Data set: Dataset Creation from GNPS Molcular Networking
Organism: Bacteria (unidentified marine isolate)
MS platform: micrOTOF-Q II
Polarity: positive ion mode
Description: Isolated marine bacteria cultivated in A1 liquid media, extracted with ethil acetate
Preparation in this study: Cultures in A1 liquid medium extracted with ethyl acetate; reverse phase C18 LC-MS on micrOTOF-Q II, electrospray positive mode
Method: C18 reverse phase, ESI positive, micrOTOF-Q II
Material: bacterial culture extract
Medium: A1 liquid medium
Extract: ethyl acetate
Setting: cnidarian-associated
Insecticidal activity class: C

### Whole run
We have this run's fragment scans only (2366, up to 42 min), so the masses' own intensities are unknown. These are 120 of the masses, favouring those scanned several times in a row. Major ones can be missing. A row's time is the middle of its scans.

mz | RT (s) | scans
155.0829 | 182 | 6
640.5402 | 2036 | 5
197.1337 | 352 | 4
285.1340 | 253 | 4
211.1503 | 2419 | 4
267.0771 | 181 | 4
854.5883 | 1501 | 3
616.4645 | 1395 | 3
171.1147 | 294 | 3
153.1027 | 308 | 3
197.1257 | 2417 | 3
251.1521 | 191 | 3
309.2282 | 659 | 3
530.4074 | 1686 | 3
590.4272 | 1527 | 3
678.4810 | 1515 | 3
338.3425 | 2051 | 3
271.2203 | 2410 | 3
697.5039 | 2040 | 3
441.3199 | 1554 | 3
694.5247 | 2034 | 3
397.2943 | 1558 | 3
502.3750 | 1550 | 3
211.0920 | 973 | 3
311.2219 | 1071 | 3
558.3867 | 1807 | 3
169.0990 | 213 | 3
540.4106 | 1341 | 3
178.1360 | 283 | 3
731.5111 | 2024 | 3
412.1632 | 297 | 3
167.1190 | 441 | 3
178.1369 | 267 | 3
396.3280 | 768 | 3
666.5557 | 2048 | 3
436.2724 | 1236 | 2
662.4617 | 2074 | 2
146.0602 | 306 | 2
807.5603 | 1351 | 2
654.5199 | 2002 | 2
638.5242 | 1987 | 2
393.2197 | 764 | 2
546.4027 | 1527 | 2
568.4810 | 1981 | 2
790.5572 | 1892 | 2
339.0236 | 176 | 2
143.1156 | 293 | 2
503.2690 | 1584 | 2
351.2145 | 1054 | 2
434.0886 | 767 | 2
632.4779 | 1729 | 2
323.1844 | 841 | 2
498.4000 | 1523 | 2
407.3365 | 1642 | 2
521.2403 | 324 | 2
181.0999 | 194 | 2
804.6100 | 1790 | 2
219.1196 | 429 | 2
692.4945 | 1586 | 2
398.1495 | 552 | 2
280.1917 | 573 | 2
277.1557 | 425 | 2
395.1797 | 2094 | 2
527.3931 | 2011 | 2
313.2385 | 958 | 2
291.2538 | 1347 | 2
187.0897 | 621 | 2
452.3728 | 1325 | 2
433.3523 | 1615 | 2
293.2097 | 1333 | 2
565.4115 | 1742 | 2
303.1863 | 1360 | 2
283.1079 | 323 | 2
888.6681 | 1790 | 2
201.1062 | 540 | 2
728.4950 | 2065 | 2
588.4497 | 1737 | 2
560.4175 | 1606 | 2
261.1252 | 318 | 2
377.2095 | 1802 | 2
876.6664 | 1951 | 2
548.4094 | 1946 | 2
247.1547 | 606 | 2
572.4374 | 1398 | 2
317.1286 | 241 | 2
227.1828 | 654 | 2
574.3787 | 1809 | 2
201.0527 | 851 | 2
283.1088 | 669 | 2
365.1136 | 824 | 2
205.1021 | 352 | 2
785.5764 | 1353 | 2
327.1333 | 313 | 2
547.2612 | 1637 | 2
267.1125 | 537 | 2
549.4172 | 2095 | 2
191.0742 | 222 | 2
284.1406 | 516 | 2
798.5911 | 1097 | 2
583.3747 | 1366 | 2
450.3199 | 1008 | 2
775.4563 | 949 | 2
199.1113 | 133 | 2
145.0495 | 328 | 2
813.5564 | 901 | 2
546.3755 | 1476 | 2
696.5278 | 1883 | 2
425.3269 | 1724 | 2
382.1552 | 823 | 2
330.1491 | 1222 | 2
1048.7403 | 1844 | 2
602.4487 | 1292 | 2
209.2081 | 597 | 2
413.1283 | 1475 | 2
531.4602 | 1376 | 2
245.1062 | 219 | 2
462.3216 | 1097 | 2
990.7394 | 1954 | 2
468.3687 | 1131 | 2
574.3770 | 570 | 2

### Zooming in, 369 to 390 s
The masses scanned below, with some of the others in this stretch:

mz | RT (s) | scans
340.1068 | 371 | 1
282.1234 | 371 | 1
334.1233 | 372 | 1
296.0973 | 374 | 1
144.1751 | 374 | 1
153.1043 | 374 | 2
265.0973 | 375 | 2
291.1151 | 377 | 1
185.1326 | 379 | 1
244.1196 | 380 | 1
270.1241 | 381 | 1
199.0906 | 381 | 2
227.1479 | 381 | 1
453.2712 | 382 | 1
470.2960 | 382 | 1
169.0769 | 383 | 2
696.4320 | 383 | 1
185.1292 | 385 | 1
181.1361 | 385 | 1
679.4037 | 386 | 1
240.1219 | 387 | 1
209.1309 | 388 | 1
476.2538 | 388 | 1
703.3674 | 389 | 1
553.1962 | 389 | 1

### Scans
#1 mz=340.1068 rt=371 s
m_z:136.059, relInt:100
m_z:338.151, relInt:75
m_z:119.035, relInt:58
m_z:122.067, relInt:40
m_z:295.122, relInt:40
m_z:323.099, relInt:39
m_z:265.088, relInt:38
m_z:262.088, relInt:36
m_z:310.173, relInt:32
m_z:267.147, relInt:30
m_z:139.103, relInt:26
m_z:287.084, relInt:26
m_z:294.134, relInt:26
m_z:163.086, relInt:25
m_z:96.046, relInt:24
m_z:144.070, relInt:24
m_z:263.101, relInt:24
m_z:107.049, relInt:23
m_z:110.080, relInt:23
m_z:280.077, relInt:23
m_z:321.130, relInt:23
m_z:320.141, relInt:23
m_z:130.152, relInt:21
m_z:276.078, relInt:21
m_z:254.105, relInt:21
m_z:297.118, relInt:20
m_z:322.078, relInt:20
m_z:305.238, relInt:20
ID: Mass differences fit C3H2O3 to 254.105. Small ions: 107.049 C7H7O+. No formula scored well. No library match.

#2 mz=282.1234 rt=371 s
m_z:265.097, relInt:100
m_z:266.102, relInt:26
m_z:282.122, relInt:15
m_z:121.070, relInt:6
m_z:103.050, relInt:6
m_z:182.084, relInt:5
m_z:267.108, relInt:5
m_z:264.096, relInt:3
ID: Ion formula C16H16N3O2+; adduct and structure open.
Peaks: 265.097 C16H13N2O2+ loss of NH3; 103.050 C3H7N2O2+

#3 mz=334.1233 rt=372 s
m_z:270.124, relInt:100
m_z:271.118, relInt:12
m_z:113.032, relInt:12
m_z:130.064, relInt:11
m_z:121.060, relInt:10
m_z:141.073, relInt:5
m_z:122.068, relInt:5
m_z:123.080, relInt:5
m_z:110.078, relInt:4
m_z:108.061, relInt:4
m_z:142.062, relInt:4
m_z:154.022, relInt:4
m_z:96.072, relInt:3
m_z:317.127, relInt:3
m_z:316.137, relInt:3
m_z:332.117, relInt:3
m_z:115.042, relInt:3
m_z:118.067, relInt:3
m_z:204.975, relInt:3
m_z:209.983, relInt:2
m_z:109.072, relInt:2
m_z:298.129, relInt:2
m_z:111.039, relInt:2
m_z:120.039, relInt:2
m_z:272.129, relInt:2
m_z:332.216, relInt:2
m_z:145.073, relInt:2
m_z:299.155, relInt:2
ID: Formula candidates: C16H20N3O3S+, score 0.60. Top candidate: [M+H]+ of C16H19N3O3S. Under C16H20N3O3S+: fragment formulas: 141.073 C8H13S+, 130.064 C9H8N+, 123.080 C8H11O+, 121.060 C3H9N2O3+. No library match.

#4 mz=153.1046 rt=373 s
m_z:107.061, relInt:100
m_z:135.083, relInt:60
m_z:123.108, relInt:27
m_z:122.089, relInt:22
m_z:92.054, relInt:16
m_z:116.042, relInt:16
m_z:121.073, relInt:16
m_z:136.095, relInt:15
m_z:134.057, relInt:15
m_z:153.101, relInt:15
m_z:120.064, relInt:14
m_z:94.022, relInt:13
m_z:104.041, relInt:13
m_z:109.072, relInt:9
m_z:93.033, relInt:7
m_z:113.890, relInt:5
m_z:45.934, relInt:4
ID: Mass differences fit C2H6O to 107.061. No formula scored well. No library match.

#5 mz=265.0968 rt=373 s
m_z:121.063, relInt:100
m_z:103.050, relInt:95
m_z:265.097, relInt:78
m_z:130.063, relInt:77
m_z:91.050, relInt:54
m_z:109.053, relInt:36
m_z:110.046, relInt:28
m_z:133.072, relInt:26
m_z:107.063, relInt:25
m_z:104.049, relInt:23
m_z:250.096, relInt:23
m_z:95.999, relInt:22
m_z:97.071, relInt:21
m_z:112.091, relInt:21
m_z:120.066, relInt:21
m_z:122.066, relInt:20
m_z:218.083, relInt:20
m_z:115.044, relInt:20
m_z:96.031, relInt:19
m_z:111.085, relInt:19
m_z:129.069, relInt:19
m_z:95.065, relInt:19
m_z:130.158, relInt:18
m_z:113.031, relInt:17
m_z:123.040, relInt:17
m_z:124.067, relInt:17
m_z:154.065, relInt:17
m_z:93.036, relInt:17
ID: Small ions: 129.069 C10H9+, 104.049 C7H6N+. Formula candidates: C8H17N4O4S+, score 0.12. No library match.

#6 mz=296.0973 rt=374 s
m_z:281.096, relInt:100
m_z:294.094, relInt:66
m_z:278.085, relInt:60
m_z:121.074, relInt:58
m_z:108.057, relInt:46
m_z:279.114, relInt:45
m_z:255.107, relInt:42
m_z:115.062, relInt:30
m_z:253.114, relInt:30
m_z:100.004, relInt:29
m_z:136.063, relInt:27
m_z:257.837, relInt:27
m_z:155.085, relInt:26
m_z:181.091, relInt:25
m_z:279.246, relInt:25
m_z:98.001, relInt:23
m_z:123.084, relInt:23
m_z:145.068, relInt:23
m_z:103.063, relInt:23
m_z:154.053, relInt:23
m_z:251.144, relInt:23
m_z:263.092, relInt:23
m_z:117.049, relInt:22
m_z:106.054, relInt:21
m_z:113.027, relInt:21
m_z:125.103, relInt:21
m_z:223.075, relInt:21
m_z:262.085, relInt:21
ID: Mass differences fit H2O to 278.085. No formula scored well. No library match.

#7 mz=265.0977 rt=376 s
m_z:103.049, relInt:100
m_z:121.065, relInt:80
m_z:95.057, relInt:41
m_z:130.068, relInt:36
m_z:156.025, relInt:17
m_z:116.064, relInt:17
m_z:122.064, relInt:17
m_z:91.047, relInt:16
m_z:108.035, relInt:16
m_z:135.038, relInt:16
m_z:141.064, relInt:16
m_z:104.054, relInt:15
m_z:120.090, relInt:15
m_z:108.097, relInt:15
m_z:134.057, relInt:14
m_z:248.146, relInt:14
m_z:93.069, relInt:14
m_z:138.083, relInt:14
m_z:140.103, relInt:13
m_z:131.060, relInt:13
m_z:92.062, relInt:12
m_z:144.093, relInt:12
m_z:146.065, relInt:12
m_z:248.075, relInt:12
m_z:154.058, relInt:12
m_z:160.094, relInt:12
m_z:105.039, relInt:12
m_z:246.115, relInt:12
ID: Small ions: 131.060 C8H7N2+, 121.065 C8H9O+, 93.069 C7H9+. No formula scored well. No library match.

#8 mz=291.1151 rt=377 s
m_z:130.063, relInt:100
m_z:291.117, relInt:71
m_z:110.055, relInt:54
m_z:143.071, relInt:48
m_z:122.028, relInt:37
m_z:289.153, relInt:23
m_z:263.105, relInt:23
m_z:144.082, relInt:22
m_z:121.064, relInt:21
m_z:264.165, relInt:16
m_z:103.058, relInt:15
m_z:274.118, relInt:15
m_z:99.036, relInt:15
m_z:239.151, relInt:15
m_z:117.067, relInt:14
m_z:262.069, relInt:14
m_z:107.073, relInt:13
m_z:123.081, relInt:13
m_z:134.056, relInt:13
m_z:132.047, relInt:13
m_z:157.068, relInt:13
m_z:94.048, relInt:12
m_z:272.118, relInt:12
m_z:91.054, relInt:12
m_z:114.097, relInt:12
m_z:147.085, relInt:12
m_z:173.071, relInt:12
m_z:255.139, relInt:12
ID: Small ions: 123.081 C8H11O+, 91.054 C7H7+. No formula scored well. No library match.

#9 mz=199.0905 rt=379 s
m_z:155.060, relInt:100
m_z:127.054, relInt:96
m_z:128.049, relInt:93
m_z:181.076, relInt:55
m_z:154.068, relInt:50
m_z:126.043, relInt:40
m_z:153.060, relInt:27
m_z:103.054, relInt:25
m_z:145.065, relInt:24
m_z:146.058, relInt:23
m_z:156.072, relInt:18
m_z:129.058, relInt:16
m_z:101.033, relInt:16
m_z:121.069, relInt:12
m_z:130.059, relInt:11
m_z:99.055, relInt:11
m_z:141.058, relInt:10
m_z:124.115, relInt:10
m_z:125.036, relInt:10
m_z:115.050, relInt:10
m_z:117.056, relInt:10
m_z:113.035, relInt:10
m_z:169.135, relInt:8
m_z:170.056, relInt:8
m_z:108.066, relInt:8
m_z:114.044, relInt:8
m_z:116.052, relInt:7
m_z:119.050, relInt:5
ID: Mass differences fit CH3NO to 154.068. Small ions: 99.055 C4H7N2O+. No formula scored well. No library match.

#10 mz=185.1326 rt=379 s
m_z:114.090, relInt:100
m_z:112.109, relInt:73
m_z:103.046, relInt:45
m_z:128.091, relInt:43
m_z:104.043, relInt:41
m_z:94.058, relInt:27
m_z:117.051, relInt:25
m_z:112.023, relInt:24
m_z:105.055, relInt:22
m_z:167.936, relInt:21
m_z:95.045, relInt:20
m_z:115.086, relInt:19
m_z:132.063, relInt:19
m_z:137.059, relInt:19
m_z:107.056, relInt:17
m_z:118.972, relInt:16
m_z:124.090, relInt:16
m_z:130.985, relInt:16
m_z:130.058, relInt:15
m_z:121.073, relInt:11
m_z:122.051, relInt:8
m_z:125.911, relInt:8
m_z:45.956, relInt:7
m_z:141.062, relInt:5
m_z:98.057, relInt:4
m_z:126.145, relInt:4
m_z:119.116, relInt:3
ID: No formula scored well. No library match.

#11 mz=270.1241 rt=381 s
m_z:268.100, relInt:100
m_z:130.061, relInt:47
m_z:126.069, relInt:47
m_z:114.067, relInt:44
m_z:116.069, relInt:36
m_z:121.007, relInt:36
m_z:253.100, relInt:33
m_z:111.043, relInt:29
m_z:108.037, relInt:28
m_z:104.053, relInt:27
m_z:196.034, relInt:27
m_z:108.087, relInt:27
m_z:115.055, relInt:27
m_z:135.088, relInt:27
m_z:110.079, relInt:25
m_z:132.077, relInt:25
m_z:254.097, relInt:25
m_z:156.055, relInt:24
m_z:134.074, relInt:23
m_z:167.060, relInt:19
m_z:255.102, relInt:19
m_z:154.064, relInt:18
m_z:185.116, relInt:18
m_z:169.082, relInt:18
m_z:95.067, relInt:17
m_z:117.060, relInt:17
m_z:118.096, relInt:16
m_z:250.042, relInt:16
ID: Tentative composition C15H16N3O2+.

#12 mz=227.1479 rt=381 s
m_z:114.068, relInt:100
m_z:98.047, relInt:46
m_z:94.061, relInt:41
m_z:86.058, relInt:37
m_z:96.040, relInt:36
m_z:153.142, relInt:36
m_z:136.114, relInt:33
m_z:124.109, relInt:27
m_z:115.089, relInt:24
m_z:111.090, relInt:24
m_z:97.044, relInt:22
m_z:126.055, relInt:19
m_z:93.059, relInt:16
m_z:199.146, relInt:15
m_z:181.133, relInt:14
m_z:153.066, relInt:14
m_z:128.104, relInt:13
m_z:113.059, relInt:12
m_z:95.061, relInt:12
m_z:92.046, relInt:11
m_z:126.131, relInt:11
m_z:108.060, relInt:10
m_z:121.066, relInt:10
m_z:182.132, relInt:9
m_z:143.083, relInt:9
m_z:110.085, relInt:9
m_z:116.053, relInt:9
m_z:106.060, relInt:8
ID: No formula scored well. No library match.

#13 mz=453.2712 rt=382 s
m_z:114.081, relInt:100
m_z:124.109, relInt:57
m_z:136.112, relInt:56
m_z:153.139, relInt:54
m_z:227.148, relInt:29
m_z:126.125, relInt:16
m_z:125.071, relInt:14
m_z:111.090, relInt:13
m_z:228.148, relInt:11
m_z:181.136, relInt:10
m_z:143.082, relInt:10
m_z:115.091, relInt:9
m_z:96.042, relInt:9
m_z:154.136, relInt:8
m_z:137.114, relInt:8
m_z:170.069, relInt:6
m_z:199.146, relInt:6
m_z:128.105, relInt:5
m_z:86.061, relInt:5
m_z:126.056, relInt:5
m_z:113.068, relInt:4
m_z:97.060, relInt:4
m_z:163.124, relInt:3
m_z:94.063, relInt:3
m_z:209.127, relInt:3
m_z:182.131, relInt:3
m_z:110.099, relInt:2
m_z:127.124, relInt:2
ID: Small ions: 153.139 C9H17N2+, 136.112 C9H14N+, 125.071 C6H9N2O+. No formula scored well. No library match.

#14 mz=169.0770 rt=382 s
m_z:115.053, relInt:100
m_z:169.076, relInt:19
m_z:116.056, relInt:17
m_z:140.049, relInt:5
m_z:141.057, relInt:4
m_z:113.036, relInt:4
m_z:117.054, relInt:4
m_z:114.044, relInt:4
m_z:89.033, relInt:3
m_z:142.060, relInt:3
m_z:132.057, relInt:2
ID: Ion C11H9N2+, likely [M+H]+ of C11H8N2; structure open. A better scan would help confirm this.
Peaks: 169.076 C11H9N2+ precursor; 140.049 C10H6N+ loss of CH3N; 115.053 C9H7+ loss of C2H2N2

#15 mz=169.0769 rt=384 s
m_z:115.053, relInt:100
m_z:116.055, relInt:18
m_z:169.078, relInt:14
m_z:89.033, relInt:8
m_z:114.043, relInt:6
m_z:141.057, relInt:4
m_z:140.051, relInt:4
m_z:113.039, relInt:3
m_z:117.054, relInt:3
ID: Ion C11H9N2+, likely [M+H]+ of C11H8N2; structure open. A better scan would help confirm this.
Peaks: 115.053 C9H7+ loss of C2H2N2

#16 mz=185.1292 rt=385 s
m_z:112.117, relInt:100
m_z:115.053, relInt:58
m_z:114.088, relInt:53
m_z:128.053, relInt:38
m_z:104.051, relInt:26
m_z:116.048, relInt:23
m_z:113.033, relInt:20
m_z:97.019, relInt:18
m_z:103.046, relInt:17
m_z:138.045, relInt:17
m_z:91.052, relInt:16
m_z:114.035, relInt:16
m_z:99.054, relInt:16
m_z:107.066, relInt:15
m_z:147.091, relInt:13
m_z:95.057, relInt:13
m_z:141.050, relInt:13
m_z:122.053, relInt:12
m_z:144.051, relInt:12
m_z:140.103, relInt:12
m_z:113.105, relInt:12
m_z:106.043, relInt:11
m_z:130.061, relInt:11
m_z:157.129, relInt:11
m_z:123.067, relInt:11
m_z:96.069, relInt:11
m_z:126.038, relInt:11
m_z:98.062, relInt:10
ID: Tentative composition C9H17N2O2+. Much of the strong signal is not assigned to this ion.

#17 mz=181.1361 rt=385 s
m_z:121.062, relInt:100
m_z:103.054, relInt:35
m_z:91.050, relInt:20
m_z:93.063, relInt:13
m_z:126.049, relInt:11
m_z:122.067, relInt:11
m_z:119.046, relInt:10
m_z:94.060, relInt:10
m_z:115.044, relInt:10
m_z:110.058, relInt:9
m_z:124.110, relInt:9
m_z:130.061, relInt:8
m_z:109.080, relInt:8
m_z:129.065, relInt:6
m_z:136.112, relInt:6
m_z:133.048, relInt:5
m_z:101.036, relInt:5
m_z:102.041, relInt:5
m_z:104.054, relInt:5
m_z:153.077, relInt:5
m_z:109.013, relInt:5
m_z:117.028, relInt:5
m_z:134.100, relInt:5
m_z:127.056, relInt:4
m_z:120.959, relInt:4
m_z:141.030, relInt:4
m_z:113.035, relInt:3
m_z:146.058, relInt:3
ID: No formula scored well. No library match.

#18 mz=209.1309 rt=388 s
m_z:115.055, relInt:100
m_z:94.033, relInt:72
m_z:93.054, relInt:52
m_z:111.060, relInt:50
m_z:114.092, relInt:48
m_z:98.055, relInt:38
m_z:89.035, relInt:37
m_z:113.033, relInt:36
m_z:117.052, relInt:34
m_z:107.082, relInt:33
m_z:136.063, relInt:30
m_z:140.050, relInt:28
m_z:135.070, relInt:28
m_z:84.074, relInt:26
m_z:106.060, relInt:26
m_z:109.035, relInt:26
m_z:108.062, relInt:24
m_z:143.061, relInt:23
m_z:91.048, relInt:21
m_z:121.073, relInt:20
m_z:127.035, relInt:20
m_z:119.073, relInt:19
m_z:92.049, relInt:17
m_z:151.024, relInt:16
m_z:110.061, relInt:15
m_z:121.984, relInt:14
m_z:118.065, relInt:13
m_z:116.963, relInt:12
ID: No formula scored well. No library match.

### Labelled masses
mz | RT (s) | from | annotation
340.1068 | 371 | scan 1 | not assigned
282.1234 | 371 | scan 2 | C16H16N3O2+
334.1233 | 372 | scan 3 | not assigned
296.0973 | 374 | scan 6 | not assigned
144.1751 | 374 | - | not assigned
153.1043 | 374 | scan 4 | not assigned
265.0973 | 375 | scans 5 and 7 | not assigned
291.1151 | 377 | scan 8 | not assigned
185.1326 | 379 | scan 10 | not assigned
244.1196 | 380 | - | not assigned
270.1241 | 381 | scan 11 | tentatively C15H16N3O2+
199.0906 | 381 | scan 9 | not assigned
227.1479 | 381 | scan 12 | not assigned
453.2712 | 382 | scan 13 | not assigned
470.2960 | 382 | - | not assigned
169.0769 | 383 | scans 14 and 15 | probably C11H8N2 [M+H]+
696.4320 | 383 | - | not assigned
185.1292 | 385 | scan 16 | tentatively C9H17N2O2+ (the spectrum may be mixed)
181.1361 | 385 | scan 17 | not assigned
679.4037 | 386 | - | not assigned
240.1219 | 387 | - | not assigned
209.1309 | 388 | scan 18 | not assigned
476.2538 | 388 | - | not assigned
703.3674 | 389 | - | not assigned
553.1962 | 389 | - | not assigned